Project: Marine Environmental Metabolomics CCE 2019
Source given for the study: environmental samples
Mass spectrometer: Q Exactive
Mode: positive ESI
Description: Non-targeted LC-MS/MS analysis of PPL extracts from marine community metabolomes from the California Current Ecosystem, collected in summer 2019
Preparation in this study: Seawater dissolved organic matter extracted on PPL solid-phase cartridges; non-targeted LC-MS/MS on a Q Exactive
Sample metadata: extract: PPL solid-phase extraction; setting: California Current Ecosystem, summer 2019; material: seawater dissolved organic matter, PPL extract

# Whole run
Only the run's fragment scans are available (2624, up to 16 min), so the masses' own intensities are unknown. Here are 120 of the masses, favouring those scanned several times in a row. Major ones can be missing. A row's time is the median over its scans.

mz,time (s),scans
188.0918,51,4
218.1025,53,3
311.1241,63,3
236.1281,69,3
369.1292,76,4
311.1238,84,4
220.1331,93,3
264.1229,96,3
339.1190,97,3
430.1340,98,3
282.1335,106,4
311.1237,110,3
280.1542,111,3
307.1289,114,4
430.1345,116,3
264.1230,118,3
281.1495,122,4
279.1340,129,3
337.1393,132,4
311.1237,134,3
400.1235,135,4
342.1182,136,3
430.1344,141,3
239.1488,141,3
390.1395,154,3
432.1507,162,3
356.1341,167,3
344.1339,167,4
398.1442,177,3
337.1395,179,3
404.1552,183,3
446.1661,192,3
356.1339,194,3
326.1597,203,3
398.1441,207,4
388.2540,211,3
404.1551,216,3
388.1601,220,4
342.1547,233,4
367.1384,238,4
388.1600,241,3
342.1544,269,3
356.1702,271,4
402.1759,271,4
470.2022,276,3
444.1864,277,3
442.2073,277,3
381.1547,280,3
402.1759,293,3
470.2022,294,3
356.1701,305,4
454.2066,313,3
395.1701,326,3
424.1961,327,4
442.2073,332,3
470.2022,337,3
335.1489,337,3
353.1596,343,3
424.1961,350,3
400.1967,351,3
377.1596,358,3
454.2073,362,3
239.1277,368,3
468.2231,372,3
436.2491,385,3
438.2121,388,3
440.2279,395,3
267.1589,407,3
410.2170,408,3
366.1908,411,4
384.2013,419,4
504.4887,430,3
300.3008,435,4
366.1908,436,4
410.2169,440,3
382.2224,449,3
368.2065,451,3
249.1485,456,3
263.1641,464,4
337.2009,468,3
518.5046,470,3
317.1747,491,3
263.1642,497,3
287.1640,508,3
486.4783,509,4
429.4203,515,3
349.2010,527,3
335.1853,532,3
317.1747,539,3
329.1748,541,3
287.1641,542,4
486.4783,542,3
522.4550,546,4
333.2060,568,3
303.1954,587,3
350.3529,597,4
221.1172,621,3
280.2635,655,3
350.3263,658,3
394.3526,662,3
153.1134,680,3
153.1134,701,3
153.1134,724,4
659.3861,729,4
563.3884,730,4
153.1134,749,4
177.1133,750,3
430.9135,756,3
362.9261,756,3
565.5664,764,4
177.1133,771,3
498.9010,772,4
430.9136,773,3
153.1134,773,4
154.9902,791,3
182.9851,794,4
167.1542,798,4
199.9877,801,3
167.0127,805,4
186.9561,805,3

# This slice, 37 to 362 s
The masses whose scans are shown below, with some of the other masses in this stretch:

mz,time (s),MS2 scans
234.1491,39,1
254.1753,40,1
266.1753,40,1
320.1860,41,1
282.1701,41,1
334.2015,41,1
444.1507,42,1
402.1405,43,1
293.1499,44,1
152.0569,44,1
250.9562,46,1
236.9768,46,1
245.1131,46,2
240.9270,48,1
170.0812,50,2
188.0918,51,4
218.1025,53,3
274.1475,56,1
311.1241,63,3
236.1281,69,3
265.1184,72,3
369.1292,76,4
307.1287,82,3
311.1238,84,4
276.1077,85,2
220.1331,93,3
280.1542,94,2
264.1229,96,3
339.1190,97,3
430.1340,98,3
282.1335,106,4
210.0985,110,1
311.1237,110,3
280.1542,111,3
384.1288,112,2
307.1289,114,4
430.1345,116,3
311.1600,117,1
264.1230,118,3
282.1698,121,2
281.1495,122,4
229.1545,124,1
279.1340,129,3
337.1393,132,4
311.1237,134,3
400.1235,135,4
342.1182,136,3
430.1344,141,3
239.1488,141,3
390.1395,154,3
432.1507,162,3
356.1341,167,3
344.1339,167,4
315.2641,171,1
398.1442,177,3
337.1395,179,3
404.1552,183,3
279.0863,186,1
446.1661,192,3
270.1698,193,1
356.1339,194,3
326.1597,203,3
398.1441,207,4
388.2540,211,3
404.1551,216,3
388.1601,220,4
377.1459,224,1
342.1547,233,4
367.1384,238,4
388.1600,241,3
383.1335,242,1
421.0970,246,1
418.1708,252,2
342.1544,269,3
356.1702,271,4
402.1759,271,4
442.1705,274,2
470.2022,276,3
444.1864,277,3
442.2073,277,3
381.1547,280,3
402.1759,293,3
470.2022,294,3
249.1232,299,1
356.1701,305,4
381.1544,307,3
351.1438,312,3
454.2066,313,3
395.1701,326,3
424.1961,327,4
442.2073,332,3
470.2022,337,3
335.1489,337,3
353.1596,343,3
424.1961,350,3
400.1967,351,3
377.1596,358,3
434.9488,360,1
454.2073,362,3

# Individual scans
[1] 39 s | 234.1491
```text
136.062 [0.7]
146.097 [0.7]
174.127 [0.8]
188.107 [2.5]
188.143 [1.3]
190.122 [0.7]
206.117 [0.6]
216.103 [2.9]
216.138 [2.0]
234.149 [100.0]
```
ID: Ion formula C14H20NO2+; adduct and structure open. Estimated probability 0.93.
Peak assignments:
- 234.149: C14H20NO2+ precursor
- 216.138: C14H18NO+ loss of H2O
- 188.143: C13H18N+ loss of CH2O2
- 188.107: C12H14NO+ loss of C2H6O
- 174.127: C12H16N+ loss of C2H4O2
- 146.097: C10H12N+ loss of C4H8O2

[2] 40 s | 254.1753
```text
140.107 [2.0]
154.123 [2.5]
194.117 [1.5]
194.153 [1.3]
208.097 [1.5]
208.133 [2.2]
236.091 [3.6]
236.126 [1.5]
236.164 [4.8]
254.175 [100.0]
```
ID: Ion C14H24NO3+, likely [M+H]+ of C14H23NO3; structure open. Estimated probability 0.74.
Peak assignments:
- 254.175: C14H24NO3+ precursor
- 208.133: C12H18NO2+ loss of C2H6O
- 194.117: C11H16NO2+ loss of C3H8O
- 154.123: C9H16NO+
- 140.107: C8H14NO+

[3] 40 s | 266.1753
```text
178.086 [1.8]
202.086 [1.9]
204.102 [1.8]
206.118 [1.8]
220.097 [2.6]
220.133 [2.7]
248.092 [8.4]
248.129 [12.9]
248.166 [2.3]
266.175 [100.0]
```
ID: Ion formula C15H24NO3+; adduct and structure open.

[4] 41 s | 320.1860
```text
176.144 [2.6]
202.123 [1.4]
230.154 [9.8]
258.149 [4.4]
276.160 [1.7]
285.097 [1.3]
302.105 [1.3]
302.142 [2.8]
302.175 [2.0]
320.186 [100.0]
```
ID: Best ion formula, uncertain: C18H26NO4+. Estimated probability 0.85.
Peak assignments:
- 320.186: C18H26NO4+ precursor
- 302.175: C18H24NO3+ loss of H2O
- 276.160: C16H22NO3+ loss of C2H4O
- 230.154: C15H20NO+ loss of C3H6O3
- 202.123: C13H16NO+
- 176.144: C12H18N+

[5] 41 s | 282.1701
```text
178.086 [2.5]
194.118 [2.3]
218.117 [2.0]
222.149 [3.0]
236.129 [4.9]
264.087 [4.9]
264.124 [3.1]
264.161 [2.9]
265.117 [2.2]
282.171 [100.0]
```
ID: Ion C15H24NO4+, likely [M+H]+ of C15H23NO4; structure open. Estimated probability 0.71.
Peak assignments:
- 282.171: C15H24NO4+ precursor
- 264.161: C15H22NO3+ loss of H2O
- 236.129: C13H18NO3+ loss of C2H6O
- 222.149: C13H20NO2+ loss of C2H4O2
- 194.118: C11H16NO2+ loss of C4H8O2
- 178.086: C10H12NO2+

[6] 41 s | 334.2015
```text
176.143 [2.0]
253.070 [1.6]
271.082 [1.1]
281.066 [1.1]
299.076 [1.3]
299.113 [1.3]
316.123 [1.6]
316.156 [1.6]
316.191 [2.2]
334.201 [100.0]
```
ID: Best ion formula, uncertain: C19H28NO4+.

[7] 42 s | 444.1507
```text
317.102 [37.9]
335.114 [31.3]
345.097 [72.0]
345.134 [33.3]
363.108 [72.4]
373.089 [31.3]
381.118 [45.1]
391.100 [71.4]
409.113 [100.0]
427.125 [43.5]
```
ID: Ion C19H26NO11+, likely [M+NH4]+ of C19H22O11; structure open.

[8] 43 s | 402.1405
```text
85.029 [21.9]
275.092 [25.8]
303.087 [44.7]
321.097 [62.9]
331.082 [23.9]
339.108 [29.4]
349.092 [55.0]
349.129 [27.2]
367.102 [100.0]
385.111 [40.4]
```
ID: Ion C17H24NO10+, likely [M+NH4]+ of C17H20O10; structure open. Estimated probability 0.97.
Peak assignments:
- 349.092: C17H17O8+ loss of 2 H2O + NH3
- 339.108: C16H19O8+ loss of CH5NO2
- 331.082: C17H15O7+
- 321.097: C16H17O7+
- 303.087: C16H15O6+
- 275.092: C15H15O5+
- 85.029: C4H5O2+

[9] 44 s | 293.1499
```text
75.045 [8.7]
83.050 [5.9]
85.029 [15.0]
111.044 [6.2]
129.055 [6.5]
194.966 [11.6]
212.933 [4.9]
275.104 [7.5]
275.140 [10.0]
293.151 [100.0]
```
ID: Best ion formula, uncertain: C15H21N2O4+. Estimated probability 0.58.
Peak assignments:
- 293.151: C15H21N2O4+ precursor
- 275.140: C15H19N2O3+ loss of H2O
- 129.055: C6H9O3+
- 111.044: C6H7O2+
- 85.029: C4H5O2+
- 83.050: C5H7O+
- 75.045: C3H7O2+

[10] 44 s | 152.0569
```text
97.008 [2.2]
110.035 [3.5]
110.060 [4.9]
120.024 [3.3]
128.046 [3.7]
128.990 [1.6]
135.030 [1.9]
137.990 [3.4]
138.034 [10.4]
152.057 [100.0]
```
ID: Ion formula C5H6N5O+; adduct and structure open. This scan alone may not settle the call.

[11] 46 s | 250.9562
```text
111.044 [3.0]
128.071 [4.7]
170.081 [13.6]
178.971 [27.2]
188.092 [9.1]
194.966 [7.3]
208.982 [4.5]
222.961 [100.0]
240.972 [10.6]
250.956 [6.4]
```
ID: Reads as inorganic or metal-containing ion. This scan alone may not settle the call. Estimated probability 0.78.

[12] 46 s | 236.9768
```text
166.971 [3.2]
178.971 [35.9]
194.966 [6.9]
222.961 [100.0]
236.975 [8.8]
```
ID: Reads as inorganic or metal-containing ion. Estimated probability 0.80.

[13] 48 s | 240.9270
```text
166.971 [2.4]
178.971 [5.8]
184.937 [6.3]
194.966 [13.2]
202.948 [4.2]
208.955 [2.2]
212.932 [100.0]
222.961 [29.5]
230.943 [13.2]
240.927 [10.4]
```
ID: Reads as inorganic or metal-containing ion. Estimated probability 0.80.

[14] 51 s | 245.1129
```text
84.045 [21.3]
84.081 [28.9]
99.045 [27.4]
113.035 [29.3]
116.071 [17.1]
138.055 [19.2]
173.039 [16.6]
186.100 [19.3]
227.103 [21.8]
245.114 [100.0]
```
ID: Ion formula C10H17N2O5+; adduct and structure open. Estimated probability 0.99.
Peak assignments:
- 245.114: C10H17N2O5+ precursor
- 227.103: C10H15N2O4+ loss of H2O
- 138.055: C7H8NO2+
- 116.071: C5H10NO2+
- 113.035: C4H5N2O2+
- 99.045: C5H7O2+
- 84.081: C5H10N+
- 84.045: C4H6NO+

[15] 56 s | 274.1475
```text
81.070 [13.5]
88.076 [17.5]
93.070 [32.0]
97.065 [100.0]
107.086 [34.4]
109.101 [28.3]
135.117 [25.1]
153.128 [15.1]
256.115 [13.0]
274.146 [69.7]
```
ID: Ranked ion formulas (unconfirmed): C13H24NO3S+ 0.85. The first would be C13H23NO3S as [M+H]+. Under C13H24NO3S+: assigned ions: 153.128 C10H17O+, 135.117 C10H15+, 109.101 C8H13+, 107.086 C8H11+, 97.065 C6H9O+, 93.070 C7H9+, 88.076 C4H10NO+, 81.070 C6H9+.

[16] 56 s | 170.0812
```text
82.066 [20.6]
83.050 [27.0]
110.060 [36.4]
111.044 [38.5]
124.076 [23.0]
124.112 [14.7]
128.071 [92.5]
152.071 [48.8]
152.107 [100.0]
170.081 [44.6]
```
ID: Ion formula C8H12NO3+; adduct and structure open. May be an in-source fragment. Estimated probability 1.00.
Peak assignments:
- 170.081: C8H12NO3+ precursor
- 152.071: C8H10NO2+ loss of H2O
- 128.071: C6H10NO2+ loss of C2H2O
- 124.076: C7H10NO+ loss of CH2O2
- 111.044: C6H7O2+ loss of C2H5NO
- 110.060: C6H8NO+ loss of C2H4O2
- 83.050: C5H7O+ loss of C3H5NO2
- 82.066: C5H8N+ loss of C3H4O3

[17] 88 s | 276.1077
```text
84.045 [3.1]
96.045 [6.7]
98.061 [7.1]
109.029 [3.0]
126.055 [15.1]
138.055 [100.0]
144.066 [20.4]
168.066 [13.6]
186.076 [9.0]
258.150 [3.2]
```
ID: Ion formula C11H18NO7+; adduct and structure open. Estimated probability 1.00. Class: Organooxygen compounds.
Peak assignments:
- 186.076: C8H12NO4+ loss of C3H6O3
- 168.066: C8H10NO3+
- 144.066: C6H10NO3+
- 138.055: C7H8NO2+
- 126.055: C6H8NO2+
- 98.061: C5H8NO+
- 96.045: C5H6NO+

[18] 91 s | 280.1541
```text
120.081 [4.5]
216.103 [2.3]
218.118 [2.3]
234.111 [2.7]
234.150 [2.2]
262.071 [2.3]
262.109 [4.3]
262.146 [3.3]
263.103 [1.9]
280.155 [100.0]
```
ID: Ion formula C15H22NO4+; adduct and structure open. Estimated probability 0.99.
Peak assignments:
- 280.155: C15H22NO4+ precursor
- 262.146: C15H20NO3+ loss of H2O
- 234.150: C14H20NO2+ loss of CH2O2
- 218.118: C13H16NO2+ loss of C2H6O2
- 216.103: C13H14NO2+
- 120.081: C8H10N+

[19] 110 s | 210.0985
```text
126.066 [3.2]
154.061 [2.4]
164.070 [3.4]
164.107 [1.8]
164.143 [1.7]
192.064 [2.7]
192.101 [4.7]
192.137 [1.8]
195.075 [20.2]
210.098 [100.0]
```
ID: Ion C8H12N5O2+, likely [M+H]+ of C8H11N5O2; structure open. Estimated probability 0.94.
Peak assignments:
- 210.098: C8H12N5O2+ precursor
- 195.075: C7H9N5O2+•
- 164.070: C7H8N4O+•
- 154.061: C6H8N3O2+ loss of C2H4N2
- 126.066: C5H8N3O+ loss of C3H4N2O

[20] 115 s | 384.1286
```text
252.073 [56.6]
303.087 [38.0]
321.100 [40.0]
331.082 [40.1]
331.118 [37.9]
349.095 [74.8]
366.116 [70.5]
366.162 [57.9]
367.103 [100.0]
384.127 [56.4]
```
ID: Ion formula C17H22NO9+; adduct and structure open. Estimated probability 0.90.
Peak assignments:
- 384.127: C17H22NO9+ precursor
- 367.103: C17H19O9+ loss of NH3
- 331.082: C17H15O7+ loss of 2 H2O + NH3
- 303.087: C16H15O6+
- 252.073: C8H14NO8+

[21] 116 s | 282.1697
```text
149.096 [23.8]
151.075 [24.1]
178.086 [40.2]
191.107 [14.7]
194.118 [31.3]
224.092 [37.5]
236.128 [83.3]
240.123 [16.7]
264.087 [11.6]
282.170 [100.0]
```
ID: Ion formula C15H24NO4+; adduct and structure open. Estimated probability 1.00.
Peak assignments:
- 282.170: C15H24NO4+ precursor
- 236.128: C13H18NO3+ loss of C2H6O
- 224.092: C11H14NO4+ loss of C4H10
- 194.118: C11H16NO2+ loss of C4H8O2
- 191.107: C12H15O2+ loss of C3H9NO2
- 178.086: C10H12NO2+
- 151.075: C9H11O2+
- 149.096: C10H13O+

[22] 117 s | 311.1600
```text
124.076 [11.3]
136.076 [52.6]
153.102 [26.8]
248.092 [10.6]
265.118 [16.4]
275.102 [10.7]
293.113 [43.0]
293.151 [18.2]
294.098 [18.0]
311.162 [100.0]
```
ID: Ion formula C15H23N2O5+; adduct and structure open. This ion alone may not settle the call. Estimated probability 0.91.
Peak assignments:
- 311.162: C15H23N2O5+ precursor
- 293.151: C15H21N2O4+ loss of H2O
- 265.118: C13H17N2O4+ loss of C2H6O
- 248.092: C13H14NO4+
- 153.102: C8H13N2O+
- 136.076: C8H10NO+
- 124.076: C7H10NO+

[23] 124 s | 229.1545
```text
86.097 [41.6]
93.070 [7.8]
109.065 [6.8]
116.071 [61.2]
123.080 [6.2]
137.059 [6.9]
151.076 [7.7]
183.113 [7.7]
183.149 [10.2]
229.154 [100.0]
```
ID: Ion C11H21N2O3+, likely [M+H]+ of C11H20N2O3; structure open. Estimated probability 0.98. Class: Carboxylic acids and derivatives.
Peak assignments:
- 229.154: C11H21N2O3+ precursor
- 183.149: C10H19N2O+ loss of CH2O2
- 183.113: C9H15N2O2+ loss of C2H6O
- 151.076: C9H11O2+
- 137.059: C8H9O2+
- 123.080: C8H11O+
- 116.071: C5H10NO2+
- 109.065: C7H9O+
- 93.070: C7H9+
- 86.097: C5H12N+

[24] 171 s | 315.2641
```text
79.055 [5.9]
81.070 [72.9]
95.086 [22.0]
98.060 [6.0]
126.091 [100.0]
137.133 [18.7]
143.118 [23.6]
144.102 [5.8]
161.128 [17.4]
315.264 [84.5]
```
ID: Ion formula C17H35N2O3+; adduct and structure open. Estimated probability 0.94.
Peak assignments:
- 315.264: C17H35N2O3+ precursor
- 161.128: C7H17N2O2+
- 144.102: C7H14NO2+
- 143.118: C7H15N2O+
- 137.133: C10H17+
- 126.091: C7H12NO+
- 98.060: C5H8NO+
- 95.086: C7H11+
- 81.070: C6H9+
- 79.055: C6H7+

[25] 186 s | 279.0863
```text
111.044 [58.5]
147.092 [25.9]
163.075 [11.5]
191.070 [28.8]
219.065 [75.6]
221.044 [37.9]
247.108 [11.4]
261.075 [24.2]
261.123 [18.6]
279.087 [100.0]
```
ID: Best ion formula, uncertain: C14H15O6+. Estimated probability 0.75.
Peak assignments:
- 279.087: C14H15O6+ precursor
- 221.044: C11H9O5+ loss of C3H6O
- 219.065: C12H11O4+ loss of C2H4O2
- 191.070: C11H11O3+ loss of C3H4O3
- 163.075: C10H11O2+
- 111.044: C6H7O2+

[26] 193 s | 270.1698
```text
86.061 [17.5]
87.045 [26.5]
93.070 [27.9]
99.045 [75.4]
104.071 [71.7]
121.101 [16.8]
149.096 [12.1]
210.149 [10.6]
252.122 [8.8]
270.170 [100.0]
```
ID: Ion formula C14H24NO4+; adduct and structure open. Estimated probability 1.00.
Peak assignments:
- 270.170: C14H24NO4+ precursor
- 210.149: C12H20NO2+ loss of C2H4O2
- 149.096: C10H13O+
- 104.071: C4H10NO2+
- 99.045: C5H7O2+
- 93.070: C7H9+
- 87.045: C4H7O2+
- 86.061: C4H8NO+

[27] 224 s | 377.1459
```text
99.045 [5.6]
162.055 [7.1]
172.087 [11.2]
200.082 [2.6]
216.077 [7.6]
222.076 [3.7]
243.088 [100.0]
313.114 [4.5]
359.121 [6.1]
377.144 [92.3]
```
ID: Level 3: C17H20N4O6 | [M+H]+ | Riboflavin or isomer | c1c(C)c(C)cc2nc3c(O)nc(=O)nc-3n(CC(O)C(O)C(O)CO)c12.
Peak assignments:
- 377.144: C17H21N4O6+ precursor
- 216.077: C11H10N3O2+
- 200.082: C11H10N3O+
- 172.087: C10H10N3+
- 99.045: C5H7O2+

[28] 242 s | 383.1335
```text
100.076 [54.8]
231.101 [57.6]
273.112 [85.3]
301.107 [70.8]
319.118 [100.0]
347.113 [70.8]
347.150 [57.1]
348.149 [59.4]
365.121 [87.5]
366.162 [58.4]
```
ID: Ion C18H23O9+, likely [M+H]+ of C18H22O9; structure open. Estimated probability 0.92.
Peak assignments:
- 347.113: C18H19O7+ loss of 2 H2O
- 319.118: C17H19O6+ loss of CH2O2 + H2O
- 301.107: C17H17O5+
- 273.112: C16H17O4+

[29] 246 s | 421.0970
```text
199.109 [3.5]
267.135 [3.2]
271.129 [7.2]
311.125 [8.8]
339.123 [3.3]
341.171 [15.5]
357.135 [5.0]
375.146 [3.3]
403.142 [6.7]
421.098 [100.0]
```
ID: Unknown.

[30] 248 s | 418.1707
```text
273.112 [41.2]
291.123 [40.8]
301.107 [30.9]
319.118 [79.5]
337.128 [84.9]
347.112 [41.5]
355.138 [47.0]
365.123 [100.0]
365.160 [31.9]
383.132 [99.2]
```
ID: Ion C18H28NO10+, likely [M+NH4]+ of C18H24O10; structure open.

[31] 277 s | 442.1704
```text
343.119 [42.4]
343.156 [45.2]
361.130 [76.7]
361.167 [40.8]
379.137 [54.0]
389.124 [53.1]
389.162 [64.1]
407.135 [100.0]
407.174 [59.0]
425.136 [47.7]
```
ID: Ion C20H28NO10+, likely [M+NH4]+ of C20H24O10; structure open. Estimated probability 0.92.
Peak assignments:
- 407.135: C20H23O9+ loss of H2O + NH3
- 389.124: C20H21O8+ loss of 2 H2O + NH3
- 361.130: C19H21O7+
- 343.119: C19H19O6+

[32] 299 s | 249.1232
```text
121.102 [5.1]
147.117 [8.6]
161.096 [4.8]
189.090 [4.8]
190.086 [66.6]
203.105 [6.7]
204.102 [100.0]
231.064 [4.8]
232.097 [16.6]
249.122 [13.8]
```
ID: Ion C13H17N2O3+, likely [M+H]+ of C13H16N2O3; structure open. Estimated probability 0.89.
Structure candidates for C13H16N2O3 [M+H]+, most likely first:
- 2-(5-methoxy-1,3-dimethyl-2-oxoindol-3-yl)acetamide, COc1ccc2c(c1)C(C)(CC(N)=O)C(=O)N2C 30%
- none of these 70%
Peak assignments:
- 249.122: C13H17N2O3+ precursor
- 232.097: C13H14NO3+ loss of NH3
- 204.102: C12H14NO2+ loss of CH3NO
- 190.086: C11H12NO2+ loss of C2H5NO
- 161.096: C11H13O+ loss of C2H4N2O2
- 147.117: C11H15+

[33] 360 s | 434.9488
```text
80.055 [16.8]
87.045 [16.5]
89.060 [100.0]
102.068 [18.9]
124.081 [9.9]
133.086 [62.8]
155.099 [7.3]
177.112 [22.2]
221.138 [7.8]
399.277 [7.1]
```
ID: By mass alone: 89.060 C4H9O2+, 87.045 C4H7O2+. Often a marker: 89.060 (polyethylene glycol unit); isomers are possible.

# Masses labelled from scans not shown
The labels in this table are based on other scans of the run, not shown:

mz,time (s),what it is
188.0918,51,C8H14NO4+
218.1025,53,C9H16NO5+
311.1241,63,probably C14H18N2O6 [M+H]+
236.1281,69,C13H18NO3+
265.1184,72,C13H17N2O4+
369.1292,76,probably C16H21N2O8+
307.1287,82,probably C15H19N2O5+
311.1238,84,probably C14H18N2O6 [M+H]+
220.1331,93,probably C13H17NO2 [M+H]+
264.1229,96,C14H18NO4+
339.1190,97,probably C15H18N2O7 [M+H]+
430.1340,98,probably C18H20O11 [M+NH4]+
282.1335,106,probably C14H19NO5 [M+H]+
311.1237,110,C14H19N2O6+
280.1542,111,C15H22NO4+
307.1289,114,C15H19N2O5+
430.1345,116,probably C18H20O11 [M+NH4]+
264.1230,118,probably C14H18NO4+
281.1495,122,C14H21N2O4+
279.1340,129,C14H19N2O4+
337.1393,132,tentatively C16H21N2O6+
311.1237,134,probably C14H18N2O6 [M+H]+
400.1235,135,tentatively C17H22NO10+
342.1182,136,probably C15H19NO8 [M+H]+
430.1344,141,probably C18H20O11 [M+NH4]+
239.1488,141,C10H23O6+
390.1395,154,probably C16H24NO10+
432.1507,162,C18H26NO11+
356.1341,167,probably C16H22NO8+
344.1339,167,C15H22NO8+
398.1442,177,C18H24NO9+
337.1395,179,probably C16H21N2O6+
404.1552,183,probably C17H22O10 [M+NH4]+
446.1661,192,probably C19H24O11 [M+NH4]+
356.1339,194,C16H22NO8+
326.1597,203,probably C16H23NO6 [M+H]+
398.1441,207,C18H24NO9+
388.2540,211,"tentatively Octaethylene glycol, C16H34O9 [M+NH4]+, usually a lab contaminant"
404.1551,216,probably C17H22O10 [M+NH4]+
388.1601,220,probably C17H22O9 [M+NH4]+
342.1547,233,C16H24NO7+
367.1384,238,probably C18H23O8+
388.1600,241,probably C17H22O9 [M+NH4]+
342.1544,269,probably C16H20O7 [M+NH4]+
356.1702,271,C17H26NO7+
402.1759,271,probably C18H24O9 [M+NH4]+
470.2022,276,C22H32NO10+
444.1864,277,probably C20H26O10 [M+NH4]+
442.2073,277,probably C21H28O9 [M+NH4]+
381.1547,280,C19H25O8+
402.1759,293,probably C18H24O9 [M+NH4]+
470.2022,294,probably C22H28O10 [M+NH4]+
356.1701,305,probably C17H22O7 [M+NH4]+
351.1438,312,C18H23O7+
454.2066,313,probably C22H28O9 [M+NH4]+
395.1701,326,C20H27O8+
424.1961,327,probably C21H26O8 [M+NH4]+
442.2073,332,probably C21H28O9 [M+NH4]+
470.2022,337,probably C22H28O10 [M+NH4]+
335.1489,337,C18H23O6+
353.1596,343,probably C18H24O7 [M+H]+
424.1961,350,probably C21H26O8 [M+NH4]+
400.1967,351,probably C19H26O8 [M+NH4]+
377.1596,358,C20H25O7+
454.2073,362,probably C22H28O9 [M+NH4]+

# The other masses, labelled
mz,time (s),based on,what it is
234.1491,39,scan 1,C14H20NO2+
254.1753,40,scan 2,probably C14H23NO3 [M+H]+
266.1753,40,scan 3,probably C15H24NO3+
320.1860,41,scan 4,tentatively C18H26NO4+
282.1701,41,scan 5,probably C15H23NO4 [M+H]+
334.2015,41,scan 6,tentatively C19H28NO4+
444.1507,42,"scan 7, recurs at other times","probably C19H22O11 [M+NH4]+ (perhaps background, or a peak's tail)"
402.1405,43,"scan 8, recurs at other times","probably C17H20O10 [M+NH4]+ (perhaps background, or a peak's tail)"
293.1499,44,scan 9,tentatively C15H21N2O4+
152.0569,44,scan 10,probably C5H6N5O+
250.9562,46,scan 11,probably an inorganic or metal-containing ion
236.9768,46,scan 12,probably an inorganic or metal-containing ion
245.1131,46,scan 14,C10H17N2O5+
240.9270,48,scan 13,probably an inorganic or metal-containing ion
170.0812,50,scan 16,C8H12NO3+
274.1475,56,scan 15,not assigned
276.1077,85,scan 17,C11H18NO7+
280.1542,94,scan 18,C15H22NO4+
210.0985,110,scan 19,probably C8H11N5O2 [M+H]+
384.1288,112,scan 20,C17H22NO9+
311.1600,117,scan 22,probably C15H23N2O5+
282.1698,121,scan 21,C15H24NO4+
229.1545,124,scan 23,probably C11H20N2O3 [M+H]+
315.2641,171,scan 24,C17H35N2O3+
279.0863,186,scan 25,tentatively C14H15O6+
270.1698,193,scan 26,C14H24NO4+
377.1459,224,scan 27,"tentatively Riboflavin or an isomer, C17H20N4O6 [M+H]+"
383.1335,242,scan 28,probably C18H22O9 [M+H]+
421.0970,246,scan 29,not assigned
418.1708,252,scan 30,probably C18H24O10 [M+NH4]+
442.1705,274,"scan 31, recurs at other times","probably C20H24O10 [M+NH4]+ (perhaps background, or a peak's tail)"
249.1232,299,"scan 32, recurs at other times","probably C13H16N2O3 [M+H]+ (perhaps background, or a peak's tail)"
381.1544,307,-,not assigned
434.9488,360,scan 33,not assigned